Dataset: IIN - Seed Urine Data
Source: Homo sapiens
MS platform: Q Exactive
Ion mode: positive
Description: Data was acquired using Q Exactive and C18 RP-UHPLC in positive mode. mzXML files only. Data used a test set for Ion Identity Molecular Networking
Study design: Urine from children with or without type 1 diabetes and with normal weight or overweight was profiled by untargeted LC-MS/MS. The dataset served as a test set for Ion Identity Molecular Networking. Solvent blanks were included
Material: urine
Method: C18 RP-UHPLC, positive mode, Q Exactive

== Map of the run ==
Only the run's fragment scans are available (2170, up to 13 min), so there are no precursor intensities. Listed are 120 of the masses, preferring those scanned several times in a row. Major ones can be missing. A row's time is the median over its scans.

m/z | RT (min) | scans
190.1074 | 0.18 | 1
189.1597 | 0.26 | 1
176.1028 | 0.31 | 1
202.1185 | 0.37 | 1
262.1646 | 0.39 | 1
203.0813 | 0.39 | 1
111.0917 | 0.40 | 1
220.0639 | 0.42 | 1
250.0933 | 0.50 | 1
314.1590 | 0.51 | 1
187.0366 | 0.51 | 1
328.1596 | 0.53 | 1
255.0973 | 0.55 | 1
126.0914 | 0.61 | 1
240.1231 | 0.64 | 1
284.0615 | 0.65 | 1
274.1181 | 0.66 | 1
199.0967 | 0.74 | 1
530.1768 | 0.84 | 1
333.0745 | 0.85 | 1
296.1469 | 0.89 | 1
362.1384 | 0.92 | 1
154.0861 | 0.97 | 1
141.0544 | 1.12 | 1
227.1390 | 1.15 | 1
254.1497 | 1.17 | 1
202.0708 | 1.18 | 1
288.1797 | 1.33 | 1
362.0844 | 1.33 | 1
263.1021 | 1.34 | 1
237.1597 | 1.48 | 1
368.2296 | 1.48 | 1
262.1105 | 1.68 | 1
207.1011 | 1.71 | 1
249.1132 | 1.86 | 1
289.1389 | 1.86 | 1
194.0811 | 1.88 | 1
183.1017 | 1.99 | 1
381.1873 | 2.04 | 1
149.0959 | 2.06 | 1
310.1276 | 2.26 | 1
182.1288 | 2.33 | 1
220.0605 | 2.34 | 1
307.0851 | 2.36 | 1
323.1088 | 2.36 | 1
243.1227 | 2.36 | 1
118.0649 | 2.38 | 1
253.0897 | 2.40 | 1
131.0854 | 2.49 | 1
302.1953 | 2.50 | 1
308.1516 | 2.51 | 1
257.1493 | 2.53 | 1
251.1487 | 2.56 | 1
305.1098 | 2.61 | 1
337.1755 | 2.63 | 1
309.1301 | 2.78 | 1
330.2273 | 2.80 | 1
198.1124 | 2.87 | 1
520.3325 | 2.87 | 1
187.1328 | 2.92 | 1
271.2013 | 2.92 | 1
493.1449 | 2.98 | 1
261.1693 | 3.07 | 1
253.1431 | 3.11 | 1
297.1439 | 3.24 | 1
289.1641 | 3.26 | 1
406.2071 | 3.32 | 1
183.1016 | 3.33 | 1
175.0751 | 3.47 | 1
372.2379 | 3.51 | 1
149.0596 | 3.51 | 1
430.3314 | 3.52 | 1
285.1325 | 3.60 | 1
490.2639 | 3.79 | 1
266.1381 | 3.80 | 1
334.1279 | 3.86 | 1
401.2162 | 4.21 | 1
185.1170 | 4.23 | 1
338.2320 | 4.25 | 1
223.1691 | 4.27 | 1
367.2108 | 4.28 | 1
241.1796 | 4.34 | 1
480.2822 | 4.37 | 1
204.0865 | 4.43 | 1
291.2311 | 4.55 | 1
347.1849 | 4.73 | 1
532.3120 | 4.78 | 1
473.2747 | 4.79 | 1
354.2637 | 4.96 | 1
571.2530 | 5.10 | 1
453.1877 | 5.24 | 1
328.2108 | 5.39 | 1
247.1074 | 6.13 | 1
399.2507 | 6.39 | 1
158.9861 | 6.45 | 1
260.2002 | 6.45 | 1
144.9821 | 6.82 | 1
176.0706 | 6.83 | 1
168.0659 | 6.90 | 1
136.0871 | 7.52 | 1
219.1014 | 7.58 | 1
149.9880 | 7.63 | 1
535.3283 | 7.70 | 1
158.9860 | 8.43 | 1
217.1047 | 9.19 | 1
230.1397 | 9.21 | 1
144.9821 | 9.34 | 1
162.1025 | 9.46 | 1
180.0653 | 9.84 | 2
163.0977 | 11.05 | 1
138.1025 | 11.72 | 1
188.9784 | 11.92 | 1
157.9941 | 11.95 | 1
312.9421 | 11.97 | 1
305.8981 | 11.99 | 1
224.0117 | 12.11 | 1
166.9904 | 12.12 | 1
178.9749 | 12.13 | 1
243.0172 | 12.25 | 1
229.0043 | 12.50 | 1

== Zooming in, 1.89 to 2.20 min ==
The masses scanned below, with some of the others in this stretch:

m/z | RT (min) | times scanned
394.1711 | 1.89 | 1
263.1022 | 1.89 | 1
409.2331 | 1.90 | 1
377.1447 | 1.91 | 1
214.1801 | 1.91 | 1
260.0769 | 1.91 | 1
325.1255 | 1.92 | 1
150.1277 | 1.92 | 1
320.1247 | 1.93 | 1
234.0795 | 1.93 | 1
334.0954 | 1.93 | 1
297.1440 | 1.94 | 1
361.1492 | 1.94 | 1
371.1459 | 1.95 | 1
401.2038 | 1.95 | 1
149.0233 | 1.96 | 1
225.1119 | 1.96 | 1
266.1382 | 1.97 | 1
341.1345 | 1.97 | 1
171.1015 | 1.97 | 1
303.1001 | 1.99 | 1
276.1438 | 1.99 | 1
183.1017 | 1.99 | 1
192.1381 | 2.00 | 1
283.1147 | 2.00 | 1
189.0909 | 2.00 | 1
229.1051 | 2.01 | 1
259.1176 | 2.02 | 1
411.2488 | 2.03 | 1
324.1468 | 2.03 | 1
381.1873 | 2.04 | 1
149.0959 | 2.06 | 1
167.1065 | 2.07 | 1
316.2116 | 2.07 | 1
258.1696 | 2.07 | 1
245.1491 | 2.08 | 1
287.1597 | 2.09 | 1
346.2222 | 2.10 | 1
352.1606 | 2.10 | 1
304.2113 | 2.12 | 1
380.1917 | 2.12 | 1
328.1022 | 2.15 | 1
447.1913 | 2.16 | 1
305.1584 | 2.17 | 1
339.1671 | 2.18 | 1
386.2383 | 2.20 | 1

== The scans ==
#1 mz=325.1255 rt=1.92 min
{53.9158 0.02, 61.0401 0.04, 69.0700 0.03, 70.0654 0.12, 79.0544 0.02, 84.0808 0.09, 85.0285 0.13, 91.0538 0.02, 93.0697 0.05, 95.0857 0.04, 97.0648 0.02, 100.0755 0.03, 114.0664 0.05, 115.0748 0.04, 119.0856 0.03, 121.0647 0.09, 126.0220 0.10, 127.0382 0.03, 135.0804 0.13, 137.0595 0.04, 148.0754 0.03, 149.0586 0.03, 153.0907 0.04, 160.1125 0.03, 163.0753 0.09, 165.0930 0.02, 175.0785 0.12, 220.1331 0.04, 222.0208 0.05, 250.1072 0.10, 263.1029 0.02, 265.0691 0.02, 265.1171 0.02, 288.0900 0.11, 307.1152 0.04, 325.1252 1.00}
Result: Neutral losses: H2O to 307.1152. Fragments with one fitting formula: 160.1125 C11H14N+, 119.0856 C9H11+, 97.0648 C6H9O+, 95.0857 C7H11+, 93.0697 C7H9+, 91.0538 C7H7+, 85.0285 C4H5O2+, 84.0808 C5H10N+, 79.0544 C6H7+, 70.0654 C4H8N+, 69.0700 C5H9+. Often a marker: 91.0538 (benzyl or tropylium), 84.0808 (lysine or pipecolate immonium), 70.0654 (proline immonium); isomers are possible.

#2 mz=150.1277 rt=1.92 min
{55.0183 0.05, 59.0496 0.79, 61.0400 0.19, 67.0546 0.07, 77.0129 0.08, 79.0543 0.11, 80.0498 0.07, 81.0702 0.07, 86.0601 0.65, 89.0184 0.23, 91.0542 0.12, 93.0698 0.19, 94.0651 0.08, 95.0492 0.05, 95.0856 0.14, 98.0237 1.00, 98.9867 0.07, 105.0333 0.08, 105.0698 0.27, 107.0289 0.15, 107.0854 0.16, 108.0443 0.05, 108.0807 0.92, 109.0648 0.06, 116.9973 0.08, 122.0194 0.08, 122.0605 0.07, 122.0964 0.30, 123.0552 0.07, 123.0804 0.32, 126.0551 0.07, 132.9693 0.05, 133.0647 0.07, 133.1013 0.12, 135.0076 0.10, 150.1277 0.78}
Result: Ion formula C10H16N+; adduct and structure open. Another ion of the same compound would help confirm this.

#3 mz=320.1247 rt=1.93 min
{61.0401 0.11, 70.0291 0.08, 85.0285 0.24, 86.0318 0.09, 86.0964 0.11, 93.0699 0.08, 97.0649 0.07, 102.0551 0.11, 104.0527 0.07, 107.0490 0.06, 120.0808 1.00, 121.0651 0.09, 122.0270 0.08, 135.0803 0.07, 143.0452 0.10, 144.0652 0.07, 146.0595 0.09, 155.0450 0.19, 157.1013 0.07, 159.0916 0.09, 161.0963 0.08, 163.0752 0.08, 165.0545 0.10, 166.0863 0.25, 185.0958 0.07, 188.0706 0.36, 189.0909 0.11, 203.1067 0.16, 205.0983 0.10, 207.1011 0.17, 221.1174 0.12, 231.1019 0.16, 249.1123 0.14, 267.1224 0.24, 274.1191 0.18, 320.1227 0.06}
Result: Tentatively aspartyltryptophan, NC(CC(=O)O)C(=O)NC(Cc1c[nH]c2ccccc12)C(=O)O or a related isomer (C15H17N3O5, [M+H]+). Likely class: Carboxylic acids and derivatives.
Peak assignments: 320.1227 = C15H18N3O5+ (precursor) | 274.1191 = C14H16N3O3+ (loss of CH2O2) | 267.1224 = C12H17N3O4+• | 249.1123 = C14H17O4+ (loss of CHN3O) | 231.1019 = C14H15O3+ (loss of CH3N3O2) | 221.1174 = C13H17O3+ (loss of C2HN3O2) | 207.1011 = C12H15O3+ | 205.0983 = C11H13N2O2+ | 203.1067 = C13H15O2+ | 189.0909 = C12H13O2+ | 188.0706 = C11H10NO2+ | 185.0958 = C13H13O+ | 166.0863 = C9H12NO2+ | 165.0545 = C9H9O3+ | 163.0752 = C10H11O2+ | 161.0963 = C11H13O+ | 159.0916 = C10H11N2+ | 157.1013 = C12H13+ | 155.0450 = C6H7N2O3+ | 146.0595 = C9H8NO+ | 144.0652 = C6H10NO3+ | 143.0452 = C5H7N2O3+ | 135.0803 = C9H11O+ | 121.0651 = C8H9O+ | 120.0808 = C8H10N+ | 107.0490 = C7H7O+ | 102.0551 = C4H8NO2+ | 97.0649 = C6H9O+ | 93.0699 = C7H9+ | 86.0964 = C5H12N+ | 85.0285 = C4H5O2+ | 70.0291 = C3H4NO+
Possible structures for C15H17N3O5 [M+H]+ (probability): 0.20 aspartyltryptophan, NC(CC(=O)O)C(=O)NC(Cc1c[nH]c2ccccc12)C(=O)O | 0.80 not listed

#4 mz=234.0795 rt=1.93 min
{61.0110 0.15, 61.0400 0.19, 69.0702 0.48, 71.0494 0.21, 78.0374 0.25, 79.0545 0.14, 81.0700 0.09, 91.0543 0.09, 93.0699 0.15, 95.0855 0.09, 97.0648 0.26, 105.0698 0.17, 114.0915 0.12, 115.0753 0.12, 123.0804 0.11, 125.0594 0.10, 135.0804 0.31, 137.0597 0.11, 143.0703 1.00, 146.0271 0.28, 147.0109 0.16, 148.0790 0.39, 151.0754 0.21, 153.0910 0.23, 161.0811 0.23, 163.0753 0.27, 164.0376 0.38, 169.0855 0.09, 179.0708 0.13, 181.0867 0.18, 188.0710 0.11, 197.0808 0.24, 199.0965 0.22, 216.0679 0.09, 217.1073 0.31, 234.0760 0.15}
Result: Likely formula C9H15NO4S ([M+H]+, ion C9H16NO4S+).
Peak assignments: 216.0679 = C9H14NO3S+ (loss of H2O) | 169.0855 = C9H13O3+ (loss of H3NOS) | 164.0376 = C5H10NO3S+ (loss of C4H6O) | 161.0811 = C7H13O4+ (loss of C2H3NS) | 153.0910 = C9H13O2+ (loss of H3NO2S) | 151.0754 = C9H11O2+ | 148.0790 = C6H14NOS+ (loss of C3H2O3) | 147.0109 = C5H7O3S+ (loss of C4H9NO) | 146.0271 = C5H8NO2S+ (loss of C4H8O2) | 143.0703 = C7H11O3+ (loss of C2H5NOS) | 137.0597 = C8H9O2+ | 135.0804 = C9H11O+ | 125.0594 = C7H9O2+ | 123.0804 = C8H11O+ | 115.0753 = C6H11O2+ | 114.0915 = C6H12NO+ | 105.0698 = C8H9+ | 97.0648 = C6H9O+ | 95.0855 = C7H11+ | 93.0699 = C7H9+ | 91.0543 = C7H7+ | 81.0700 = C6H9+ | 79.0545 = C6H7+ | 78.0374 = C2H8NS+ | 71.0494 = C4H7O+ | 69.0702 = C5H9+ | 61.0110 = C2H5S+
Possible structures for C9H15NO4S [M+H]+ (probability): 0.22 CC(C)C(=O)NCCSC(=O)CC(=O)O | 0.78 not listed

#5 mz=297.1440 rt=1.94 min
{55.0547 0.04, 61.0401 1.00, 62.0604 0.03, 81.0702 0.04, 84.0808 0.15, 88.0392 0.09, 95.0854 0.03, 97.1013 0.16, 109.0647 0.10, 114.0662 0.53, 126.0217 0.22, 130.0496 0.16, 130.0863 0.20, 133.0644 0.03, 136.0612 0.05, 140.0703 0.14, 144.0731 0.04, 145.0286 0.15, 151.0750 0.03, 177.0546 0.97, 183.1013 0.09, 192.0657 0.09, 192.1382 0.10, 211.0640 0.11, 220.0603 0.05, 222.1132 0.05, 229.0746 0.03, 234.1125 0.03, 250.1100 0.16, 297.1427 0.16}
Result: Ion formula probably C14H21N2O5+. The call may need more than this one scan.
Peak assignments: 297.1427 = C14H21N2O5+ (precursor) | 222.1132 = C12H16NO3+ (loss of C2H5NO2) | 220.0603 = C11H10NO4+ | 192.1382 = C12H18NO+ | 192.0657 = C10H10NO3+ | 183.1013 = C10H15O3+ | 177.0546 = C10H9O3+ | 145.0286 = C9H5O2+ | 140.0703 = C7H10NO2+ | 136.0612 = C4H10NO4+ | 130.0863 = C6H12NO2+ | 130.0496 = C5H8NO3+ | 109.0647 = C7H9O+ | 97.1013 = C7H13+ | 88.0392 = C3H6NO2+ | 84.0808 = C5H10N+ | 81.0702 = C6H9+

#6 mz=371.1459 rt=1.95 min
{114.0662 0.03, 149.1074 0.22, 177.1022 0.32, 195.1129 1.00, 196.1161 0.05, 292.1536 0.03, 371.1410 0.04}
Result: Candidate ion formulas, none certain: C17H19N6O4+, score 0.56. If right, neutral C17H18N6O4, [M+H]+. If C17H19N6O4+: fragments: 195.1129 C10H15N2O2+, 177.1022 C10H13N2O+, 149.1074 C9H13N2+.

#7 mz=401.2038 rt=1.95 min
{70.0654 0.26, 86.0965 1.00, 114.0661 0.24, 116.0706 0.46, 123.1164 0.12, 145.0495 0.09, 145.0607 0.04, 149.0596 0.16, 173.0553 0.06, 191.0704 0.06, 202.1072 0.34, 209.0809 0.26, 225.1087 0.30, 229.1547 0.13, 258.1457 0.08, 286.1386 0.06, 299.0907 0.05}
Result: Likely formula C17H28N4O7 ([M+H]+, ion C17H29N4O7+).
Peak assignments: 286.1386 = C12H20N3O5+ | 258.1457 = C11H20N3O4+ | 229.1547 = C11H21N2O3+ | 225.1087 = C7H17N2O6+ | 209.0809 = C11H13O4+ | 202.1072 = C9H16NO4+ | 191.0704 = C11H11O3+ | 173.0553 = C6H9N2O4+ | 149.0596 = C9H9O2+ | 145.0495 = C6H9O4+ | 123.1164 = C9H15+ | 116.0706 = C5H10NO2+ | 114.0661 = C4H8N3O+ | 86.0965 = C5H12N+ | 70.0654 = C4H8N+

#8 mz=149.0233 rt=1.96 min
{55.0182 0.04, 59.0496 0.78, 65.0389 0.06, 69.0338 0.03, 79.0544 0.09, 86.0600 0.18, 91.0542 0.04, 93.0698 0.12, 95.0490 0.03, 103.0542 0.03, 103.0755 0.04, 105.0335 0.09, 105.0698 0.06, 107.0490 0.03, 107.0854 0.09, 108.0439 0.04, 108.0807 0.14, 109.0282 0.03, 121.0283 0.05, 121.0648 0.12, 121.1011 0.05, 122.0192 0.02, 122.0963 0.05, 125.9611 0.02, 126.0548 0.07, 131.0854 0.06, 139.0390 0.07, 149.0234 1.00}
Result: Ion formula probably C8H5O3+. Some main peaks are unassigned, so the spectrum may be mixed.

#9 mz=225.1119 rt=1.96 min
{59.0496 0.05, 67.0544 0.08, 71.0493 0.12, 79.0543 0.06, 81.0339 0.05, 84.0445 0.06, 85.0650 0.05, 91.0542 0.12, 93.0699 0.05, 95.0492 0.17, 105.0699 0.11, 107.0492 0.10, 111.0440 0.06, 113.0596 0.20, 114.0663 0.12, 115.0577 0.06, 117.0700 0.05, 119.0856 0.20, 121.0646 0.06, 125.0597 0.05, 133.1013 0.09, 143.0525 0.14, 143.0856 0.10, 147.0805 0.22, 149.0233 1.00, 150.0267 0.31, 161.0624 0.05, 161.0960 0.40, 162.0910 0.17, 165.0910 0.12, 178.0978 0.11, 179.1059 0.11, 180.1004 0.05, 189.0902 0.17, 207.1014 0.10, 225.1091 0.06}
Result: Likely formula C12H16O4 ([M+H]+, ion C12H17O4+).
Peak assignments: 207.1014 = C12H15O3+ (loss of H2O) | 189.0902 = C12H13O2+ (loss of 2 H2O) | 179.1059 = C11H15O2+ (loss of CH2O2) | 178.0978 = C11H14O2+• | 165.0910 = C10H13O2+ (loss of C2H4O2) | 161.0960 = C11H13O+ (loss of CH2O2 + H2O) | 147.0805 = C10H11O+ (loss of C2H6O3) | 143.0856 = C11H11+ | 133.1013 = C10H13+ (loss of C2H4O4) | 125.0597 = C7H9O2+ | 121.0646 = C8H9O+ | 119.0856 = C9H11+ | 117.0700 = C9H9+ | 113.0596 = C6H9O2+ | 111.0440 = C6H7O2+ | 107.0492 = C7H7O+ | 105.0699 = C8H9+ | 95.0492 = C6H7O+ | 93.0699 = C7H9+ | 91.0542 = C7H7+ | 85.0650 = C5H9O+ | 81.0339 = C5H5O+ | 79.0543 = C6H7+ | 71.0493 = C4H7O+ | 67.0544 = C5H7+ | 59.0496 = C3H7O+

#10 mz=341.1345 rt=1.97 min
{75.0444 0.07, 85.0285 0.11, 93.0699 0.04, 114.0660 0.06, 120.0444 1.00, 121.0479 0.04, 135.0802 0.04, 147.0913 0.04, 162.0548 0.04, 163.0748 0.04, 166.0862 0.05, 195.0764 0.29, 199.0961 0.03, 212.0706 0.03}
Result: Ion formula probably C15H21N2O7+.
Peak assignments: 195.0764 = C9H11N2O3+ | 166.0862 = C9H12NO2+ | 162.0548 = C9H8NO2+ | 147.0913 = C9H11N2+ | 135.0802 = C9H11O+ | 120.0444 = C7H6NO+ | 85.0285 = C4H5O2+ | 75.0444 = C3H7O2+
Possible structures for C15H20N2O7 [M+H]+ (probability): 0.15 CC1OC(Nc2ccccc2C(=O)NCC(=O)O)C(O)C(O)C1O (in silico) | 0.85 not listed

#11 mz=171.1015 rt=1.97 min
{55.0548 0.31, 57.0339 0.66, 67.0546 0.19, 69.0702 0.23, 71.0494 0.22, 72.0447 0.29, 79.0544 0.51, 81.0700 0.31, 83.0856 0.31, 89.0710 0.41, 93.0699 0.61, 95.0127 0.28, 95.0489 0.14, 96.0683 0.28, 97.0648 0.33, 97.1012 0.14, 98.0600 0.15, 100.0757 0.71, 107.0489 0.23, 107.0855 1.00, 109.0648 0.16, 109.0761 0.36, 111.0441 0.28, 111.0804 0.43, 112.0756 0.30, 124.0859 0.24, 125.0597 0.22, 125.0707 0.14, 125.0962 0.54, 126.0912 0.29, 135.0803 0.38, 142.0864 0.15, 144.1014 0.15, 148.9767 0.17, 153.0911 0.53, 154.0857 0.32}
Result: Neutral losses: H2O to 153.0911, CH2O2 to 125.0962, C2H4O2 to 111.0804, CH2O2 + H2O to 107.0855. Fragments with one fitting formula: 142.0864 C7H12NO2+, 125.0962 C8H13O+, 111.0441 C6H7O2+, 109.0761 C6H9N2+, 107.0855 C8H11+, 100.0757 C5H10NO+, 97.1012 C7H13+, 97.0648 C6H9O+, 93.0699 C7H9+, 83.0856 C6H11+, 81.0700 C6H9+, 79.0544 C6H7+, 71.0494 C4H7O+, 69.0702 C5H9+, 67.0546 C5H7+, 57.0339 C3H5O+, 55.0548 C4H7+.

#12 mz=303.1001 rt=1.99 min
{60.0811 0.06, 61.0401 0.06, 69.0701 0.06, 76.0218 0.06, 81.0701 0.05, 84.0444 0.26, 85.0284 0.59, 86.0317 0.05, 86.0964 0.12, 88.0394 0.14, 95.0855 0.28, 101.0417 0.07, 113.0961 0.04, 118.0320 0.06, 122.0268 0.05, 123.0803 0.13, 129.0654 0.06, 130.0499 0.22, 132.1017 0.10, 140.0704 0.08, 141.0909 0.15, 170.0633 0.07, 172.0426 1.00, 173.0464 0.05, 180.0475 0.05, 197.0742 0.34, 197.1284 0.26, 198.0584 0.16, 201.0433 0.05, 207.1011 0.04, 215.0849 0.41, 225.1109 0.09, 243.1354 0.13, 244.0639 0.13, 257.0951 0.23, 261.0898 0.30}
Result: Likely formula C12H18N2O5S ([M+H]+, ion C12H19N2O5S+). Likely class: Carboxylic acids and derivatives.
Peak assignments: 261.0898 = C10H17N2O4S+ (loss of C2H2O) | 257.0951 = C11H17N2O3S+ (loss of CH2O2) | 244.0639 = C10H14NO4S+ (loss of C2H5NO) | 225.1109 = C12H17O4+ (loss of H2N2OS) | 215.0849 = C9H15N2O2S+ (loss of C3H4O3) | 198.0584 = C9H12NO2S+ | 197.1284 = C10H17N2O2+ | 197.0742 = C9H13N2OS+ | 180.0475 = C9H10NOS+ | 172.0426 = C7H10NO2S+ | 170.0633 = C8H12NOS+ | 141.0909 = C8H13O2+ | 140.0704 = C7H10NO2+ | 132.1017 = C6H14NO2+ | 130.0499 = C5H8NO3+ | 129.0654 = C5H9N2O2+ | 123.0803 = C8H11O+ | 122.0268 = C3H8NO2S+ | 118.0320 = C4H8NOS+ | 101.0417 = C5H9S+ | 95.0855 = C7H11+ | 88.0394 = C3H6NO2+ | 86.0964 = C5H12N+ | 85.0284 = C4H5O2+ | 84.0444 = C4H6NO+ | 81.0701 = C6H9+ | 76.0218 = C2H6NS+ | 69.0701 = C5H9+ | 60.0811 = C3H10N+

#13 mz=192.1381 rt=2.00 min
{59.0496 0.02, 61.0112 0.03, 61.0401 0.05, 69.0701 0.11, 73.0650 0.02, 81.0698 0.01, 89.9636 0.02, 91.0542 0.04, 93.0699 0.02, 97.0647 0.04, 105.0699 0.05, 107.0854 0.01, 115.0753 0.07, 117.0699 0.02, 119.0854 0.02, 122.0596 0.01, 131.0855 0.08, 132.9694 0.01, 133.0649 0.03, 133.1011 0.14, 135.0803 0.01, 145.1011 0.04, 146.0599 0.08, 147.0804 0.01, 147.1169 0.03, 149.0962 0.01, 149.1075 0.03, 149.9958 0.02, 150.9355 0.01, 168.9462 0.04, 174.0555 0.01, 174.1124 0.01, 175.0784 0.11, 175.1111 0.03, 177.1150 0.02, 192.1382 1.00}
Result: Likely formula C12H17NO ([M+H]+, ion C12H18NO+).
Peak assignments: 192.1382 = C12H18NO+ (precursor) | 175.1111 = C12H15O+ (loss of NH3) | 149.0962 = C10H13O+ (loss of C2H5N) | 147.1169 = C11H15+ (loss of CH3NO) | 147.0804 = C10H11O+ (loss of C2H7N) | 145.1011 = C11H13+ (loss of CH5NO) | 135.0803 = C9H11O+ (loss of C3H7N) | 133.1011 = C10H13+ (loss of C2H5NO) | 133.0649 = C9H9O+ (loss of C3H9N) | 131.0855 = C10H11+ (loss of C2H7NO) | 122.0596 = C7H8NO+ (loss of C5H10) | 119.0854 = C9H11+ (loss of C3H7NO) | 117.0699 = C9H9+ (loss of C3H9NO) | 107.0854 = C8H11+ (loss of C4H7NO) | 105.0699 = C8H9+ (loss of C4H9NO) | 97.0647 = C6H9O+ (loss of C6H9N) | 93.0699 = C7H9+ (loss of C5H9NO) | 91.0542 = C7H7+ | 81.0698 = C6H9+ | 73.0650 = C4H9O+ | 69.0701 = C5H9+ | 59.0496 = C3H7O+

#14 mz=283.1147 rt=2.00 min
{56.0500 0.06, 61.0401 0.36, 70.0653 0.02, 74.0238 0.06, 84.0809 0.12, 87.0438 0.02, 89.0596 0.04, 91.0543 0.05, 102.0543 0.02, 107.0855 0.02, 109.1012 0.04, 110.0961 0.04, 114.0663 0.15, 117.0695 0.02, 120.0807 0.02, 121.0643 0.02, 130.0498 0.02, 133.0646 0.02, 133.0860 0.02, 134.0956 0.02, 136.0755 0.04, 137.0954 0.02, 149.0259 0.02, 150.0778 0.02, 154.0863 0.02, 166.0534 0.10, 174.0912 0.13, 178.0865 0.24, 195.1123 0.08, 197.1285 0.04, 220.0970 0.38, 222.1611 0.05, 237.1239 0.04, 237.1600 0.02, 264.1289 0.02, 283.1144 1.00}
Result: Fragments with one fitting formula: 130.0498 C5H8NO3+, 110.0961 C7H12N+, 109.1012 C8H13+, 91.0543 C7H7+, 89.0596 C4H9O2+, 74.0238 C2H4NO2+, 56.0500 C3H6N+.

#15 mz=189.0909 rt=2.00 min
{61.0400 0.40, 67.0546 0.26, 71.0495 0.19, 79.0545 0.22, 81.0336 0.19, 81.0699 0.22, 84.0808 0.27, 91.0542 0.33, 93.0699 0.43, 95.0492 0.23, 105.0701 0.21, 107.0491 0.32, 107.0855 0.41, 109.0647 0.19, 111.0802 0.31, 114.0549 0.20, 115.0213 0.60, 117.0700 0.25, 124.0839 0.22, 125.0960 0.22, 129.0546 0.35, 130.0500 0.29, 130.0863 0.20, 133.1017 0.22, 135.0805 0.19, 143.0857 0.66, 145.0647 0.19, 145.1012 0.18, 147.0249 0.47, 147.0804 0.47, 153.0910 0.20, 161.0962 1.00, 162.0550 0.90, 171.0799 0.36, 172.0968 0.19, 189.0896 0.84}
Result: Neutral losses: H2O to 171.0799, CO to 161.0962, C2H2O to 147.0804, CH2O2 to 143.0857. Fragments with one fitting formula: 145.1012 C11H13+, 143.0857 C11H11+, 135.0805 C9H11O+, 133.1017 C10H13+, 117.0700 C9H9+, 107.0855 C8H11+, 105.0701 C8H9+, 95.0492 C6H7O+, 93.0699 C7H9+, 91.0542 C7H7+, 84.0808 C5H10N+, 81.0699 C6H9+, 81.0336 C5H5O+, 79.0545 C6H7+, 71.0495 C4H7O+, 67.0546 C5H7+. Often a marker: 91.0542 (benzyl or tropylium), 84.0808 (lysine or pipecolate immonium); isomers are possible.

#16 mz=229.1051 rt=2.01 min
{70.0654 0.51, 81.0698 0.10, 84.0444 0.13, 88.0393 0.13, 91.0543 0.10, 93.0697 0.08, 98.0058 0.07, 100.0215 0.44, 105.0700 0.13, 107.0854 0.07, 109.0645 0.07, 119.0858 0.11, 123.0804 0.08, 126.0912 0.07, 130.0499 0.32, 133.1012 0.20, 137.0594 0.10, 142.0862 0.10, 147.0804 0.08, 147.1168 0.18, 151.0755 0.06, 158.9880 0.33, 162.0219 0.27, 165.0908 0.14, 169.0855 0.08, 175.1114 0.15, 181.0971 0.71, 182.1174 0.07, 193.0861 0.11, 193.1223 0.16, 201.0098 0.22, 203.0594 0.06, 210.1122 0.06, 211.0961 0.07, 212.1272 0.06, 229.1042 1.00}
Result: Fragments with one fitting formula: 119.0858 C9H11+, 107.0854 C8H11+, 105.0700 C8H9+, 93.0697 C7H9+, 91.0543 C7H7+, 84.0444 C4H6NO+, 81.0698 C6H9+, 70.0654 C4H8N+. Often a marker: 84.0444 (glutamate or glutamine fragment), 70.0654 (proline immonium); isomers are possible.

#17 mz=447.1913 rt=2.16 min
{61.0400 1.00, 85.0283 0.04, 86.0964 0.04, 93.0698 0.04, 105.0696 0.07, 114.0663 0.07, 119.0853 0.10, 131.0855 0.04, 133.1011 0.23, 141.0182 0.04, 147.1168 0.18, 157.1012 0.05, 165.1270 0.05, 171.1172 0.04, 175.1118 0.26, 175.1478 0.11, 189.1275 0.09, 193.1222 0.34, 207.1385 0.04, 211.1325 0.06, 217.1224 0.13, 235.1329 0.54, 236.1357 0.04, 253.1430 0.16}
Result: Candidate ion formulas, none certain: C26H27N2O5+, score 0.56. If right, neutral C26H26N2O5, [M+H]+. If C26H27N2O5+: peaks explained: 253.1430 C14H21O4+, 235.1329 C14H19O3+, 217.1224 C14H17O2+, 211.1325 C12H19O3+, 207.1385 C13H19O2+, 193.1222 C12H17O2+, 189.1275 C13H17O+, 175.1478 C13H19+, 175.1118 C12H15O+, 171.1172 C13H15+, 165.1270 C11H17O+, 157.1012 C12H13+, 147.1168 C11H15+, 141.0182 C6H5O4+, 133.1011 C10H13+, 119.0853 C9H11+, 105.0696 C8H9+, 85.0283 C4H5O2+.

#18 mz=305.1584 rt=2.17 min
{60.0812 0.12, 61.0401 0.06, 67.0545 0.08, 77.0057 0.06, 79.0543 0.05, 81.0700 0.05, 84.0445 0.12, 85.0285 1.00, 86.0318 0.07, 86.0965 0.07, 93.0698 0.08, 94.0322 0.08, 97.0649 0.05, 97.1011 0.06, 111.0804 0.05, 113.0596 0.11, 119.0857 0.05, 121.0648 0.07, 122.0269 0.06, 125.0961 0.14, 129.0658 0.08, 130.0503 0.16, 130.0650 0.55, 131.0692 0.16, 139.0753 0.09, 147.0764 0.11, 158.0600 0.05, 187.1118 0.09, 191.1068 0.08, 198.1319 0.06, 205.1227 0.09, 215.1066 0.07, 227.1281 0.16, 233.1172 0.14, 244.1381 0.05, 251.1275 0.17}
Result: Neutral losses: 3 H2O to 251.1275, C6H12O6 to 125.0961. Fragments with one fitting formula: 147.0764 C5H11N2O3+, 130.0503 C5H8NO3+, 129.0658 C5H9N2O2+, 125.0961 C8H13O+, 119.0857 C9H11+, 97.1011 C7H13+, 97.0649 C6H9O+, 93.0698 C7H9+, 86.0965 C5H12N+, 85.0285 C4H5O2+, 84.0445 C4H6NO+, 81.0700 C6H9+, 79.0543 C6H7+, 67.0545 C5H7+, 60.0812 C3H10N+. Often a marker: 85.0285 (the acylcarnitine marker); isomers are possible.

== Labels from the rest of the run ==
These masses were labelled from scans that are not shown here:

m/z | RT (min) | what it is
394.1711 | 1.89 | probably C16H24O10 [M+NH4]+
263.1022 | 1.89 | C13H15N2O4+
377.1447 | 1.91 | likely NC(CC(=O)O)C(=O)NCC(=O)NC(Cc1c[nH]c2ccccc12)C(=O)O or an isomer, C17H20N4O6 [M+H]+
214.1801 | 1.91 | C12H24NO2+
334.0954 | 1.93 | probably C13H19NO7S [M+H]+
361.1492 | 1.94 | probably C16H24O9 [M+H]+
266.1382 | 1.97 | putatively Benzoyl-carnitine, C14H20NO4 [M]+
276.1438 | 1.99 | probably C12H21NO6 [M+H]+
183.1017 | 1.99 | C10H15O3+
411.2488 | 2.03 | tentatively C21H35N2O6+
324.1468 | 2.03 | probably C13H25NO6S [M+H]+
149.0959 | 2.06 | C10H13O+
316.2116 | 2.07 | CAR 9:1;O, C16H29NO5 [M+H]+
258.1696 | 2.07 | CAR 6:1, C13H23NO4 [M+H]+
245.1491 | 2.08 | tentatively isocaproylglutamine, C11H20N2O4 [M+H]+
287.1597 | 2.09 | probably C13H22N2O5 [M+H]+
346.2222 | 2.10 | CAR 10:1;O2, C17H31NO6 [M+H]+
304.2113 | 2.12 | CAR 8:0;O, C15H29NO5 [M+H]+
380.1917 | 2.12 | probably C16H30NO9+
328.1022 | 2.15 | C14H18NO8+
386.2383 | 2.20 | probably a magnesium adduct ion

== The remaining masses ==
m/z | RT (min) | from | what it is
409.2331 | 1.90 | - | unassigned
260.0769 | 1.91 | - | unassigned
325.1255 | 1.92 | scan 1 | unassigned
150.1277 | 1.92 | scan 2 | probably C10H16N+
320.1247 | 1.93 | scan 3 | tentatively aspartyltryptophan or an isomer, C15H17N3O5 [M+H]+
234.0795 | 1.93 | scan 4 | probably C9H15NO4S [M+H]+
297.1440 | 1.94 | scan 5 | tentatively C14H21N2O5+
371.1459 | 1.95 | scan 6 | unassigned
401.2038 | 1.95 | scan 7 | probably C17H28N4O7 [M+H]+
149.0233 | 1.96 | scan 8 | tentatively C8H5O3+ (the spectrum may be mixed)
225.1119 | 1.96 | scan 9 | probably C12H16O4 [M+H]+
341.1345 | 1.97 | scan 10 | tentatively C15H21N2O7+
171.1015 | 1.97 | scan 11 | unassigned
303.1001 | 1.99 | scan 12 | probably C12H18N2O5S [M+H]+
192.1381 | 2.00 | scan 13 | probably C12H17NO [M+H]+
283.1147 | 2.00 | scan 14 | unassigned
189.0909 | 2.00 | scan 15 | unassigned
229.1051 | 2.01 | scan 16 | unassigned
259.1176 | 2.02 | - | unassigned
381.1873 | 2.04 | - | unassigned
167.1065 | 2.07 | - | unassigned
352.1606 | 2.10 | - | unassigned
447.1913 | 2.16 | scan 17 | unassigned
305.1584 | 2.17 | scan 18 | unassigned
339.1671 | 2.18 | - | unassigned